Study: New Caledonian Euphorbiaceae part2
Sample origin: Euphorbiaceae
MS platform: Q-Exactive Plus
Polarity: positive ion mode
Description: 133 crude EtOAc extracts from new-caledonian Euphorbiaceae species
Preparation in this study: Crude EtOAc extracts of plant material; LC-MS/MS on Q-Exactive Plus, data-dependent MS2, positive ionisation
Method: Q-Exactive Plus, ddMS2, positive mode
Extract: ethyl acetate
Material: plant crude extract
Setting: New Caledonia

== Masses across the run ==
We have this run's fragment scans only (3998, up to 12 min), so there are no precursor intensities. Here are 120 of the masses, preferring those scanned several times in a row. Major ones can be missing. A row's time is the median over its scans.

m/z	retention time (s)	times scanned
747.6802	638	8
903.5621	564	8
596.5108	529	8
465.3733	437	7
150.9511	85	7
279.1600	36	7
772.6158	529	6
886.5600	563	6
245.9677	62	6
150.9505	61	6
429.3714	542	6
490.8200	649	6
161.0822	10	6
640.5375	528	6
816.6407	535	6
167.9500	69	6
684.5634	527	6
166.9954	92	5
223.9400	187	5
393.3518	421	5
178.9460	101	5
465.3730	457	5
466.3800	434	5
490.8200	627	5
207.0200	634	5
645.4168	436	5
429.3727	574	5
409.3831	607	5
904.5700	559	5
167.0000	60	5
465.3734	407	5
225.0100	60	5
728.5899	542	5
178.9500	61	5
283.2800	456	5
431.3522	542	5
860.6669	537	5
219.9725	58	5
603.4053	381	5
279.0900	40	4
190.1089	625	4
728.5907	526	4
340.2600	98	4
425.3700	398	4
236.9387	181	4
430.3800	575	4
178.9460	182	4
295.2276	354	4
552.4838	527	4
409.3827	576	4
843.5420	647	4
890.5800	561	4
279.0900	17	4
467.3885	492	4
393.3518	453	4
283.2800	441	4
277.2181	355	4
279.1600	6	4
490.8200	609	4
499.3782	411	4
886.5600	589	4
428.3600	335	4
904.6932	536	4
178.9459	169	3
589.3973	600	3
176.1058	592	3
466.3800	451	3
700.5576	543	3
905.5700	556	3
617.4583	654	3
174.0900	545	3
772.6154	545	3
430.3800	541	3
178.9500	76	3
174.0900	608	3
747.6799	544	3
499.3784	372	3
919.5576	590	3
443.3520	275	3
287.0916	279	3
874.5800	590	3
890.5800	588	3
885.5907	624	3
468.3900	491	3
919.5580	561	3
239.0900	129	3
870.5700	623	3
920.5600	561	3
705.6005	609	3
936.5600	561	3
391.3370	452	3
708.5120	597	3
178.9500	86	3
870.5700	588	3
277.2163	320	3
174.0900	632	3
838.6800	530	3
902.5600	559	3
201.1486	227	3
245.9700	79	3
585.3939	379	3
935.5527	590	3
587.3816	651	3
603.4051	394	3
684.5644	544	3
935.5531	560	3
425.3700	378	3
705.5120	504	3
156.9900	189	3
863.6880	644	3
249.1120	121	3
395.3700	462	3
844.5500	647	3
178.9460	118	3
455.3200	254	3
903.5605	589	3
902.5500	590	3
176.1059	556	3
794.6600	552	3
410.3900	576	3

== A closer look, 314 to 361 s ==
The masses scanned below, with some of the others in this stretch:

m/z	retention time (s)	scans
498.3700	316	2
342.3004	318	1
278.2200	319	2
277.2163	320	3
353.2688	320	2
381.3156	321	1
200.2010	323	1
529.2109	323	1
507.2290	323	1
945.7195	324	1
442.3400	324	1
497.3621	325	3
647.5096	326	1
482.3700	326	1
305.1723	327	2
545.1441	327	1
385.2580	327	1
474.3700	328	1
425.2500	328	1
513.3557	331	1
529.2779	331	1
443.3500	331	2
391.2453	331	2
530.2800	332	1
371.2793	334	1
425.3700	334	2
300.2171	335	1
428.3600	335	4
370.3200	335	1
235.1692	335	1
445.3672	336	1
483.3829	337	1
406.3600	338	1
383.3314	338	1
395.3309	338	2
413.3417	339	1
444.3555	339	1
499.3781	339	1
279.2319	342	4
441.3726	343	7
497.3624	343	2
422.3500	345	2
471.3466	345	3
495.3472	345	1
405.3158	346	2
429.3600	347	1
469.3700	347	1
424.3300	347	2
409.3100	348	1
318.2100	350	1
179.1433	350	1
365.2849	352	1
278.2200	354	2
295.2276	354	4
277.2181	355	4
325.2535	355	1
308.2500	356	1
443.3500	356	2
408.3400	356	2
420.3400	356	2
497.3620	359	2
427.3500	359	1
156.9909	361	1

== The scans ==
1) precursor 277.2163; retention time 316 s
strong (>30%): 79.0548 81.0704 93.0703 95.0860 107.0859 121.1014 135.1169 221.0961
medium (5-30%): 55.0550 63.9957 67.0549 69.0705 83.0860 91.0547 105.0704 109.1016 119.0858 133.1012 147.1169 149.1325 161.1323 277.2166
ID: FA 18:3;O, C18H30O3, [M+H-H2O]+ (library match). Class: fatty acid.
Annotated peaks: 55.0550: C4H7+; 67.0549: C5H7+; 69.0705: C5H9+; 79.0548: C6H7+; 81.0704: C6H9+; 83.0860: C6H11+; 91.0547: C7H7+; 93.0703: C7H9+; 95.0860: C7H11+; 105.0704: C8H9+; 107.0859: C8H11+; 109.1016: C8H13+; 119.0858: C9H11+; 277.2166: C18H29O2+ precursor

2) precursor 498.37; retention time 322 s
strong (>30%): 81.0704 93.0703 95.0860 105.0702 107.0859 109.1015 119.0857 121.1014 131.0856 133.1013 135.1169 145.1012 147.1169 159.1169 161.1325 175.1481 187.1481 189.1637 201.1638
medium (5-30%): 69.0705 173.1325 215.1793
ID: Low-mass fragments fit 131.0856 C10H11+, 119.0857 C9H11+, 109.1015 C8H13+, 107.0859 C8H11+, 105.0702 C8H9+, 95.0860 C7H11+, 93.0703 C7H9+, 81.0704 C6H9+, 69.0705 C5H9+. No confident formula. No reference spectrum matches.

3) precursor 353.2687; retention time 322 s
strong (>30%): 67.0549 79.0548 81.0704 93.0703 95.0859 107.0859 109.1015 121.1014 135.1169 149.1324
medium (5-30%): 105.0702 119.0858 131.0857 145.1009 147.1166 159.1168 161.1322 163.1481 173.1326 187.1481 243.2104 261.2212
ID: C21H36O4, seen as [M+H]+: MG 18:3. The chain is known only by its carbons and double bonds.
Annotated peaks: 67.0549: C5H7+; 79.0548: C6H7+; 81.0704: C6H9+; 93.0703: C7H9+; 95.0859: C7H11+; 105.0702: C8H9+; 107.0859: C8H11+; 109.1015: C8H13+; 119.0858: C9H11+; 131.0857: C10H11+; 243.2104: C18H27+; 261.2212: C18H29O+ (C3H8O3 lost)

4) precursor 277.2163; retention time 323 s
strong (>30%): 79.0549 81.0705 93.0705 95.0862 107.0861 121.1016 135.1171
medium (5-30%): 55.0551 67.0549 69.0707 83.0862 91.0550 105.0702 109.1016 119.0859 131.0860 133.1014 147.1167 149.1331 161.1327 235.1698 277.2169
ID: Lipid FA 18:3;O (C18H30O3, [M+H-H2O]+), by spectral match.
Annotated peaks: 55.0551: C4H7+; 67.0549: C5H7+; 69.0707: C5H9+; 79.0549: C6H7+; 81.0705: C6H9+; 83.0862: C6H11+; 91.0550: C7H7+; 93.0705: C7H9+; 95.0862: C7H11+; 105.0702: C8H9+; 107.0861: C8H11+; 109.1016: C8H13+; 119.0859: C9H11+; 131.0860: C10H11+; 235.1698: C15H23O2+ (C3H6 lost); 277.2169: C18H29O2+ precursor

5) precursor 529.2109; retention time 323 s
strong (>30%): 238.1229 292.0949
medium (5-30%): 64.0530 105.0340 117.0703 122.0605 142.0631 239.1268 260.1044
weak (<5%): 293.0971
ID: Level 3: C32H30N2O4 | [M+Na]+ | Asperphenamate or isomer | c1ccc(C(=O)NC(COC(=O)C(Cc2ccccc2)NC(=O)c2ccccc2)Cc2ccccc2)cc1. Belongs to Carboxylic acids and derivatives.
Annotated peaks: 105.0340: C7H5O+; 117.0703: C9H9+; 122.0605: C7H8NO+; 238.1229: C16H16NO+; 260.1044: C16H15NNaO+; 292.0949: C16H15NNaO3+

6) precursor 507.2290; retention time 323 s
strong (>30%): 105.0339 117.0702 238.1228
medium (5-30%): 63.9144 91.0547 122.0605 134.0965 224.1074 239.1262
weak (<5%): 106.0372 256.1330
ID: Elutes with scan 5, and the two masses fit one molecule, C32H30N2O4, as [M+Na]+ there and [M+H]+ here. Neutral formula C32H30N2O4 ([M+H]+); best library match Asperphenamate, SMILES O=C(NC(COC(=O)C(Cc1ccccc1)NC(=O)c1ccccc1)Cc1ccccc1)c1ccccc1. Compound class: Carboxylic acids and derivatives.
Annotated peaks: 105.0339: C7H5O+ benzoyl; 117.0702: C9H9+; 122.0605: C7H8NO+; 134.0965: C9H12N+; 224.1074: C15H14NO+; 238.1228: C16H16NO+

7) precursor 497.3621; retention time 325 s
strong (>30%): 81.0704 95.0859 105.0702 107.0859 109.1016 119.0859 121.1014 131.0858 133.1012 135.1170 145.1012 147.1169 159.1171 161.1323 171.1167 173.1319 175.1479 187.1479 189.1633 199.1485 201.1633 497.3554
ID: [M+H-H2O]+ of 3-O-acetyl-11-hydroxy-beta-boswellic acid (C32H50O5); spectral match. CC(=O)OC1CCC2(C)C(CCC3(C)C2C(O)C=C2C4C(C)C(C)CCC4(C)CCC23C)C1(C)C(=O)O. Class: Prenol lipids.
Annotated peaks: 81.0704: C6H9+; 95.0859: C7H11+; 105.0702: C8H9+; 107.0859: C8H11+; 109.1016: C8H13+; 119.0859: C9H11+; 131.0858: C10H11+; 171.1167: C13H15+; 199.1485: C15H19+

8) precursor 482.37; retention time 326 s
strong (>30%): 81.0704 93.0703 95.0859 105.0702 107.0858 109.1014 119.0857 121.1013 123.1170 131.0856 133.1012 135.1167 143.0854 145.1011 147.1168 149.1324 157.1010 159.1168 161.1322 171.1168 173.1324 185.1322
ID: Tentative composition C32H49O3+. What was isolated is the M+1 isotope of that ion.

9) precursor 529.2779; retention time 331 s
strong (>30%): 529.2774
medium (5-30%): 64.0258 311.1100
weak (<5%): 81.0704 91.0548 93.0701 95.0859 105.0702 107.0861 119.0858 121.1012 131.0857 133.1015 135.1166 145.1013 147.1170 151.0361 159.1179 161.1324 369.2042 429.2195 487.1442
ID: Low-mass fragments fit 131.0857 C10H11+, 119.0858 C9H11+, 107.0861 C8H11+, 105.0702 C8H9+, 95.0859 C7H11+, 93.0701 C7H9+, 91.0548 C7H7+, 81.0704 C6H9+. No confident formula. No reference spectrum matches.

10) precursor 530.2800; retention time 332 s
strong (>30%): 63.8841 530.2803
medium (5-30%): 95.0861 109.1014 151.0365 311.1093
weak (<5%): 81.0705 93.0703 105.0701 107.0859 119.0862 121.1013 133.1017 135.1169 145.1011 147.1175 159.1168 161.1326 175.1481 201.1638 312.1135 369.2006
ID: Low-mass fragments fit 119.0862 C9H11+, 109.1014 C8H13+, 107.0859 C8H11+, 105.0701 C8H9+, 95.0861 C7H11+, 93.0703 C7H9+, 81.0705 C6H9+. No confident formula. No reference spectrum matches.

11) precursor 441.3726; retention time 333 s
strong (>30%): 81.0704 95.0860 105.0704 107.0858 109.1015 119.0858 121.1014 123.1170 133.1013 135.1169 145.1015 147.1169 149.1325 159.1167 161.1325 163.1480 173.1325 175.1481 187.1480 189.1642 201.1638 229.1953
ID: Formula C30H52O4, ion [M+H-2H2O]+. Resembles Protopanaxatriol (CC(C)=CCCC(C)(O)C1CCC2(C)C1C(O)CC1C3(C)CCC(O)C(C)(C)C3C(O)CC12C) but not peak for peak; possibly an isomer.
Annotated peaks: 81.0704: C6H9+; 95.0860: C7H11+; 105.0704: C8H9+; 107.0858: C8H11+; 109.1015: C8H13+; 119.0858: C9H11+; 189.1642: C14H21+; 201.1638: C15H21+

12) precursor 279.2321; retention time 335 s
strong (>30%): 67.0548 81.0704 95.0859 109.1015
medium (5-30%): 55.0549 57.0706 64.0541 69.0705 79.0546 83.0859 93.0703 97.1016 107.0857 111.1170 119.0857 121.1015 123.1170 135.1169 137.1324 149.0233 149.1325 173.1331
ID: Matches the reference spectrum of FA 18:2;O: C18H32O3, ion [M+H-H2O]+. Class: fatty acid.
Annotated peaks: 55.0549: C4H7+; 57.0706: C4H9+; 67.0548: C5H7+; 69.0705: C5H9+; 79.0546: C6H7+; 81.0704: C6H9+; 83.0859: C6H11+; 93.0703: C7H9+; 95.0859: C7H11+; 97.1016: C7H13+; 107.0857: C8H11+; 109.1015: C8H13+; 119.0857: C9H11+; 137.1324: C10H17+

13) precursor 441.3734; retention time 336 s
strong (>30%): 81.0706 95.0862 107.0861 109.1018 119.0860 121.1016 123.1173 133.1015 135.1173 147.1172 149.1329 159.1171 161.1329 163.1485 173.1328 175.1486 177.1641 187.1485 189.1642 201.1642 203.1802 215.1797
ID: [M+H]+, C30H48O2, CC(C)(O)C1CCC2(C)C1CCC1(C)C2CCC2C3(C)C(=O)C=CC(C)(C)C3CCC21C, 22-Hydoxy-2-hopen-1-one [level 2] The isomer Soyaspongenol C (CC1(C)C=CC2(C)CCC3(C)C(=CCC4C5(C)CCC(O)C(C)(CO)C5CCC43C)C2C1) fits about as well.
Annotated peaks: 81.0706: C6H9+; 95.0862: C7H11+; 107.0861: C8H11+; 109.1018: C8H13+; 119.0860: C9H11+; 177.1641: C13H21+; 189.1642: C14H21+; 201.1642: C15H21+; 203.1802: C15H23+; 215.1797: C16H23+

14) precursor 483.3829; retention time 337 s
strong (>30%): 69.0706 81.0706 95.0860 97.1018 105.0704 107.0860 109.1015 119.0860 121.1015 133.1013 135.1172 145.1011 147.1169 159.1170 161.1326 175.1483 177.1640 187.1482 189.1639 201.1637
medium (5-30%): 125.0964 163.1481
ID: Level 3: C32H50O3 | [M+H]+ | C=C(C)C1CCC2(COC(C)=O)CCC3(C)C(CCC4C5(C)CCC(=O)C(C)(C)C5CCC43C)C12 or isomer.
Annotated peaks: 69.0706: C5H9+; 81.0706: C6H9+; 95.0860: C7H11+; 105.0704: C8H9+; 107.0860: C8H11+; 109.1015: C8H13+; 119.0860: C9H11+; 177.1640: C13H21+; 189.1639: C14H21+; 201.1637: C15H21+

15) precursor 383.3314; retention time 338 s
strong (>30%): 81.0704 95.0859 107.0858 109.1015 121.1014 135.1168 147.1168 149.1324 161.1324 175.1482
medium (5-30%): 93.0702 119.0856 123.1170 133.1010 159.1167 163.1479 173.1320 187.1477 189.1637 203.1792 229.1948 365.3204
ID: Level 2: 24-oxocholesterol (LMST01010133) | C27H44O2 | [M+H-H2O]+ | CC(C)C(=O)CCC(C)C1CCC2C3CC=C4CC(O)CCC4(C)C3CCC12C. Belongs to Steroids and steroid derivatives.
Annotated peaks: 81.0704: C6H9+; 93.0702: C7H9+; 95.0859: C7H11+; 107.0858: C8H11+; 109.1015: C8H13+; 119.0856: C9H11+; 189.1637: C14H21+; 203.1792: C15H23+; 229.1948: C17H25+; 365.3204: C27H41+ (H2O lost)

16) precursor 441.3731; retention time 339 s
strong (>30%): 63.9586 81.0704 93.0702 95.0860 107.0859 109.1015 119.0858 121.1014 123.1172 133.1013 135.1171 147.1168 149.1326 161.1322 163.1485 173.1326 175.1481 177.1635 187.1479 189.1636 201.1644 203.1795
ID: Putatively Soyaspongenol C (C30H48O2, [M+H]+): CC1(C)C=CC2(C)CCC3(C)C(=CCC4C5(C)CCC(O)C(C)(CO)C5CCC43C)C2C1 The spectrum does not separate it from 22-Hydoxy-2-hopen-1-one (CC(C)(O)C1CCC2(C)C1CCC1(C)C2CCC2C3(C)C(=O)C=CC(C)(C)C3CCC21C). Belongs to Prenol lipids.
Annotated peaks: 81.0704: C6H9+; 93.0702: C7H9+; 95.0860: C7H11+; 107.0859: C8H11+; 109.1015: C8H13+; 119.0858: C9H11+; 177.1635: C13H21+; 189.1636: C14H21+; 201.1644: C15H21+; 203.1795: C15H23+

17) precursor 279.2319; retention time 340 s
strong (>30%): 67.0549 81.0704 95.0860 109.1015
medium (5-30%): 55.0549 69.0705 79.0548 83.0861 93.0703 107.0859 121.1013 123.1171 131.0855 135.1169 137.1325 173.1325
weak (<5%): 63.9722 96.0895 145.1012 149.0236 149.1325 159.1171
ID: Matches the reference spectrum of FA 18:3: C18H30O2, ion [M+H]+. Double-bond position and branching are not determined. Class: fatty acid.
Annotated peaks: 55.0549: C4H7+; 67.0549: C5H7+; 69.0705: C5H9+; 79.0548: C6H7+; 81.0704: C6H9+; 83.0861: C6H11+; 93.0703: C7H9+; 95.0860: C7H11+; 107.0859: C8H11+; 109.1015: C8H13+; 131.0855: C10H11+; 137.1325: C10H17+

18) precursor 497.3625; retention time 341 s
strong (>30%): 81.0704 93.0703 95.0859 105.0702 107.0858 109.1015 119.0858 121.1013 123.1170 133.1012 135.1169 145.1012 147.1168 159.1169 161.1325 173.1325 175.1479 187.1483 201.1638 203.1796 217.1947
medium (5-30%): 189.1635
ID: [M+H-H2O]+, C32H50O5, CC(=O)OC1CCC2(C)C(CCC3(C)C2C(O)C=C2C4C(C)C(C)CCC4(C)CCC23C)C1(C)C(=O)O, 3-O-acetyl-11-hydroxy-beta-boswellic acid [level 2].
Annotated peaks: 81.0704: C6H9+; 93.0703: C7H9+; 95.0859: C7H11+; 105.0702: C8H9+; 107.0858: C8H11+; 109.1015: C8H13+; 119.0858: C9H11+

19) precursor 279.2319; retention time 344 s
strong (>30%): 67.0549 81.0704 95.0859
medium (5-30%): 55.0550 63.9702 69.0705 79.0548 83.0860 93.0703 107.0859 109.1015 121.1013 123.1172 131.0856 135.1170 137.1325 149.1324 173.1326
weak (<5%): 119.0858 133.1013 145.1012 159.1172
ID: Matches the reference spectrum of FA 18:3: C18H30O2, ion [M+H]+. Belongs to fatty acid.
Annotated peaks: 55.0550: C4H7+; 67.0549: C5H7+; 69.0705: C5H9+; 79.0548: C6H7+; 81.0704: C6H9+; 83.0860: C6H11+; 93.0703: C7H9+; 95.0859: C7H11+; 107.0859: C8H11+; 109.1015: C8H13+; 119.0858: C9H11+; 131.0856: C10H11+; 137.1325: C10H17+

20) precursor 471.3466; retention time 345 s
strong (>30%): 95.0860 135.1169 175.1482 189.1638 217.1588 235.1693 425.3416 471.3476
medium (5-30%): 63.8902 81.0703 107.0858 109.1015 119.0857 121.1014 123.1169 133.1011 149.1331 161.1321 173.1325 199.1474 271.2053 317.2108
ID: [M+H]+ of enoxolone (C30H46O4); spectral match. CC1(C(=O)O)CCC2(C)CCC3(C)C(=CC(=O)C4C5(C)CCC(O)C(C)(C)C5CCC43C)C2C1 The spectrum does not separate it from CC1(C(=O)O)CCC2(C)CCC3(C)C(=C2C1)CC(=O)C1C2(C)CCC(O)C(C)(C)C2CCC13C. (Lipids and lipid-like molecules / Prenol lipids).
Annotated peaks: 81.0703: C6H9+; 95.0860: C7H11+; 107.0858: C8H11+; 109.1015: C8H13+; 119.0857: C9H11+; 189.1638: C14H21+; 217.1588: C15H21O+; 235.1693: C15H23O2+; 271.2053: C19H27O+; 317.2108: C20H29O3+; 425.3416: C29H45O2+ (CH2O2 lost); 471.3476: C30H47O4+ precursor

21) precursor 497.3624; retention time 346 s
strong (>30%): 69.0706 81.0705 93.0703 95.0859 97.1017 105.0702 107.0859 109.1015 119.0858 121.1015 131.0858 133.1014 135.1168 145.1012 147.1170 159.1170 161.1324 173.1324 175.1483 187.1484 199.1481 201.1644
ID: C32H50O5, seen as [M+H-H2O]+. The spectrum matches 3-O-acetyl-11-hydroxy-beta-boswellic acid, CC(=O)OC1CCC2(C)C(CCC3(C)C2C(O)C=C2C4C(C)C(C)CCC4(C)CCC23C)C1(C)C(=O)O (MSI level 2). Compound class: Lipids and lipid-like molecules > Prenol lipids.
Annotated peaks: 69.0706: C5H9+; 81.0705: C6H9+; 93.0703: C7H9+; 95.0859: C7H11+; 105.0702: C8H9+; 107.0859: C8H11+; 109.1015: C8H13+; 119.0858: C9H11+; 131.0858: C10H11+; 199.1481: C15H19+

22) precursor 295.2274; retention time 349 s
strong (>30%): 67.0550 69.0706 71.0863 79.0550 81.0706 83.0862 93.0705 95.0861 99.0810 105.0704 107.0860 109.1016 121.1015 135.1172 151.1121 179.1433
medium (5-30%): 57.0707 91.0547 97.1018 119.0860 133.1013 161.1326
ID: Lipid FA 18:3;O (C18H30O3, [M+H]+), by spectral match. The places of the oxygens and of any double bond are not determined. (fatty acid).
Annotated peaks: 57.0707: C4H9+; 67.0550: C5H7+; 69.0706: C5H9+; 71.0863: C5H11+; 79.0550: C6H7+; 81.0706: C6H9+; 83.0862: C6H11+; 91.0547: C7H7+; 93.0705: C7H9+; 95.0861: C7H11+; 97.1018: C7H13+; 99.0810: C6H11O+; 105.0704: C8H9+; 107.0860: C8H11+; 109.1016: C8H13+; 119.0860: C9H11+; 151.1121: C10H15O+; 179.1433: C12H19O+

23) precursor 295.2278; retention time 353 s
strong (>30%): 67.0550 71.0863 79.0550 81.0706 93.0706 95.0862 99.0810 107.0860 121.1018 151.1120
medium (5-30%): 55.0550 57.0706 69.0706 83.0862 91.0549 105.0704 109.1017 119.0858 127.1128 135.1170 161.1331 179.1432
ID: Lipid FA 18:3;O (C18H30O3, [M+H]+), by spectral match. Class: fatty acid.
Annotated peaks: 55.0550: C4H7+; 57.0706: C4H9+; 67.0550: C5H7+; 69.0706: C5H9+; 71.0863: C5H11+; 79.0550: C6H7+; 81.0706: C6H9+; 83.0862: C6H11+; 91.0549: C7H7+; 93.0706: C7H9+; 95.0862: C7H11+; 99.0810: C6H11O+; 105.0704: C8H9+; 107.0860: C8H11+; 109.1017: C8H13+; 119.0858: C9H11+; 127.1128: C8H15O+; 151.1120: C10H15O+; 179.1432: C12H19O+

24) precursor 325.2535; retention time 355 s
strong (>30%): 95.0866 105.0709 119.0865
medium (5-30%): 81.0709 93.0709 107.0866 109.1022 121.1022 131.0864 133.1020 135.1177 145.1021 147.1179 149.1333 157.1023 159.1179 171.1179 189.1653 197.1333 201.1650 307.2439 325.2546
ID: Low-mass fragments fit 171.1179 C13H15+, 157.1023 C12H13+, 131.0864 C10H11+, 119.0865 C9H11+, 107.0866 C8H11+, 105.0709 C8H9+. No confident formula. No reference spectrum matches.

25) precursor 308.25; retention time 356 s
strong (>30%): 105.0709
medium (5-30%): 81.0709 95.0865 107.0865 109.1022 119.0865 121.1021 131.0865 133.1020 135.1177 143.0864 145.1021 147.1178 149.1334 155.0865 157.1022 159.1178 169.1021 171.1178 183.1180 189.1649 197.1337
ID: Low-mass fragments fit 107.0865 C8H11+, 105.0709 C8H9+, 95.0865 C7H11+. No confident formula. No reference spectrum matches.

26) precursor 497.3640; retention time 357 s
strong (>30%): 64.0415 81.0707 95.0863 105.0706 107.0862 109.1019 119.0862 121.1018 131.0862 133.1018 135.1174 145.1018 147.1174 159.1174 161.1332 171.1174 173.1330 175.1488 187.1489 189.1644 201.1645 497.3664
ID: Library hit: 3-O-acetyl-11-hydroxy-beta-boswellic acid; C32H50O5; [M+H-H2O]+; CC(=O)OC1CCC2(C)C(CCC3(C)C2C(O)C=C2C4C(C)C(C)CCC4(C)CCC23C)C1(C)C(=O)O. Belongs to Lipids and lipid-like molecules / Prenol lipids.
Annotated peaks: 81.0707: C6H9+; 95.0863: C7H11+; 105.0706: C8H9+; 107.0862: C8H11+; 109.1019: C8H13+; 119.0862: C9H11+; 131.0862: C10H11+; 171.1174: C13H15+; 497.3664: C32H49O4+ precursor

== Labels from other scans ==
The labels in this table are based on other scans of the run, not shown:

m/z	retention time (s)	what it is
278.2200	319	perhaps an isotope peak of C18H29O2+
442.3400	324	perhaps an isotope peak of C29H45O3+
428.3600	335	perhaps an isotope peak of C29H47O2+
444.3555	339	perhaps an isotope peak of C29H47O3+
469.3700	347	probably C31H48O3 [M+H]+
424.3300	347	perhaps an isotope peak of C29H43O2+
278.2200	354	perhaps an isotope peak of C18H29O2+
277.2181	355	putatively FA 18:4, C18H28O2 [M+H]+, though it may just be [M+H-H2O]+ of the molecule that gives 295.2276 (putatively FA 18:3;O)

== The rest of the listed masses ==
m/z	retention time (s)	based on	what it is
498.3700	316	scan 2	unknown
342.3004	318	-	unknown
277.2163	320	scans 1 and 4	putatively FA 18:3;O, C18H30O3 [M+H-H2O]+
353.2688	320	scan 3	putatively MG 18:3, C21H36O4 [M+H]+
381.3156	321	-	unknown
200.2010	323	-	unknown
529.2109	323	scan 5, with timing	probably [M+Na]+ of the molecule that gives 507.2290 (putatively Asperphenamate)
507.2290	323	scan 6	putatively Asperphenamate, C32H30N2O4 [M+H]+
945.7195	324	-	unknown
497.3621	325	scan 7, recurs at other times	putatively 3-O-acetyl-11-hydroxy-beta-boswellic acid, C32H50O5 [M+H-H2O]+ (perhaps background, or a peak's tail)
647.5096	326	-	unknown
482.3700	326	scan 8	perhaps an isotope peak of C32H49O3+
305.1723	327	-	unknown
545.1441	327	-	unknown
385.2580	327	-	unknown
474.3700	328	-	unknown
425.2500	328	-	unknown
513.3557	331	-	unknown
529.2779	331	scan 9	unknown
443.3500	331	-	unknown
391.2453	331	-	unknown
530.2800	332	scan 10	unknown
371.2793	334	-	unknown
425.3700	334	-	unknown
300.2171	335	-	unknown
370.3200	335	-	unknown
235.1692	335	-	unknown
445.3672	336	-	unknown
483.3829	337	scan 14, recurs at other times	tentatively C=C(C)C1CCC2(COC(C)=O)CCC3(C)C(CCC4C5(C)CCC(=O)C(C)(C)C5CCC43C)C12 or an isomer, C32H50O3 [M+H]+ (perhaps background, or a peak's tail)
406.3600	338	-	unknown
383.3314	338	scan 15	putatively 24-oxocholesterol (LMST01010133), C27H44O2 [M+H-H2O]+
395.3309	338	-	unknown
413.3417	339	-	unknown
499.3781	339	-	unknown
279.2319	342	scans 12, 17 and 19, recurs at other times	putatively FA 18:2;O, C18H32O3 [M+H-H2O]+ (perhaps background, or a peak's tail)
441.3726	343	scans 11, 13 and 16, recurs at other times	putatively 22-Hydoxy-2-hopen-1-one or an isomer, C30H48O2 [M+H]+ (perhaps background, or a peak's tail)
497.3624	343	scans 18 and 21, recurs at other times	putatively 3-O-acetyl-11-hydroxy-beta-boswellic acid, C32H50O5 [M+H-H2O]+ (perhaps background, or a peak's tail)
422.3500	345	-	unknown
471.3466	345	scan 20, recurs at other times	putatively enoxolone or an isomer, C30H46O4 [M+H]+ (perhaps background, or a peak's tail)
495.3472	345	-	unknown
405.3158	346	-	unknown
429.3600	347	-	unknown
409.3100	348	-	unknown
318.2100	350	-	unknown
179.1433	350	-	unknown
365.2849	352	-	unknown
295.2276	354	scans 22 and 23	putatively FA 18:3;O, C18H30O3 [M+H]+
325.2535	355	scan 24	unknown
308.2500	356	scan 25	unknown
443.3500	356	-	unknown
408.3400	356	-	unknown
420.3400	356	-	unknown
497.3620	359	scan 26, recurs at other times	putatively 3-O-acetyl-11-hydroxy-beta-boswellic acid, C32H50O5 [M+H-H2O]+ (perhaps background, or a peak's tail)
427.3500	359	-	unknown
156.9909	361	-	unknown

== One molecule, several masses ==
- At 323 s, 2 masses probably come from one molecule, putatively Asperphenamate (C32H30N2O4): 507.2290 [M+H]+ and 529.2109 [M+Na]+.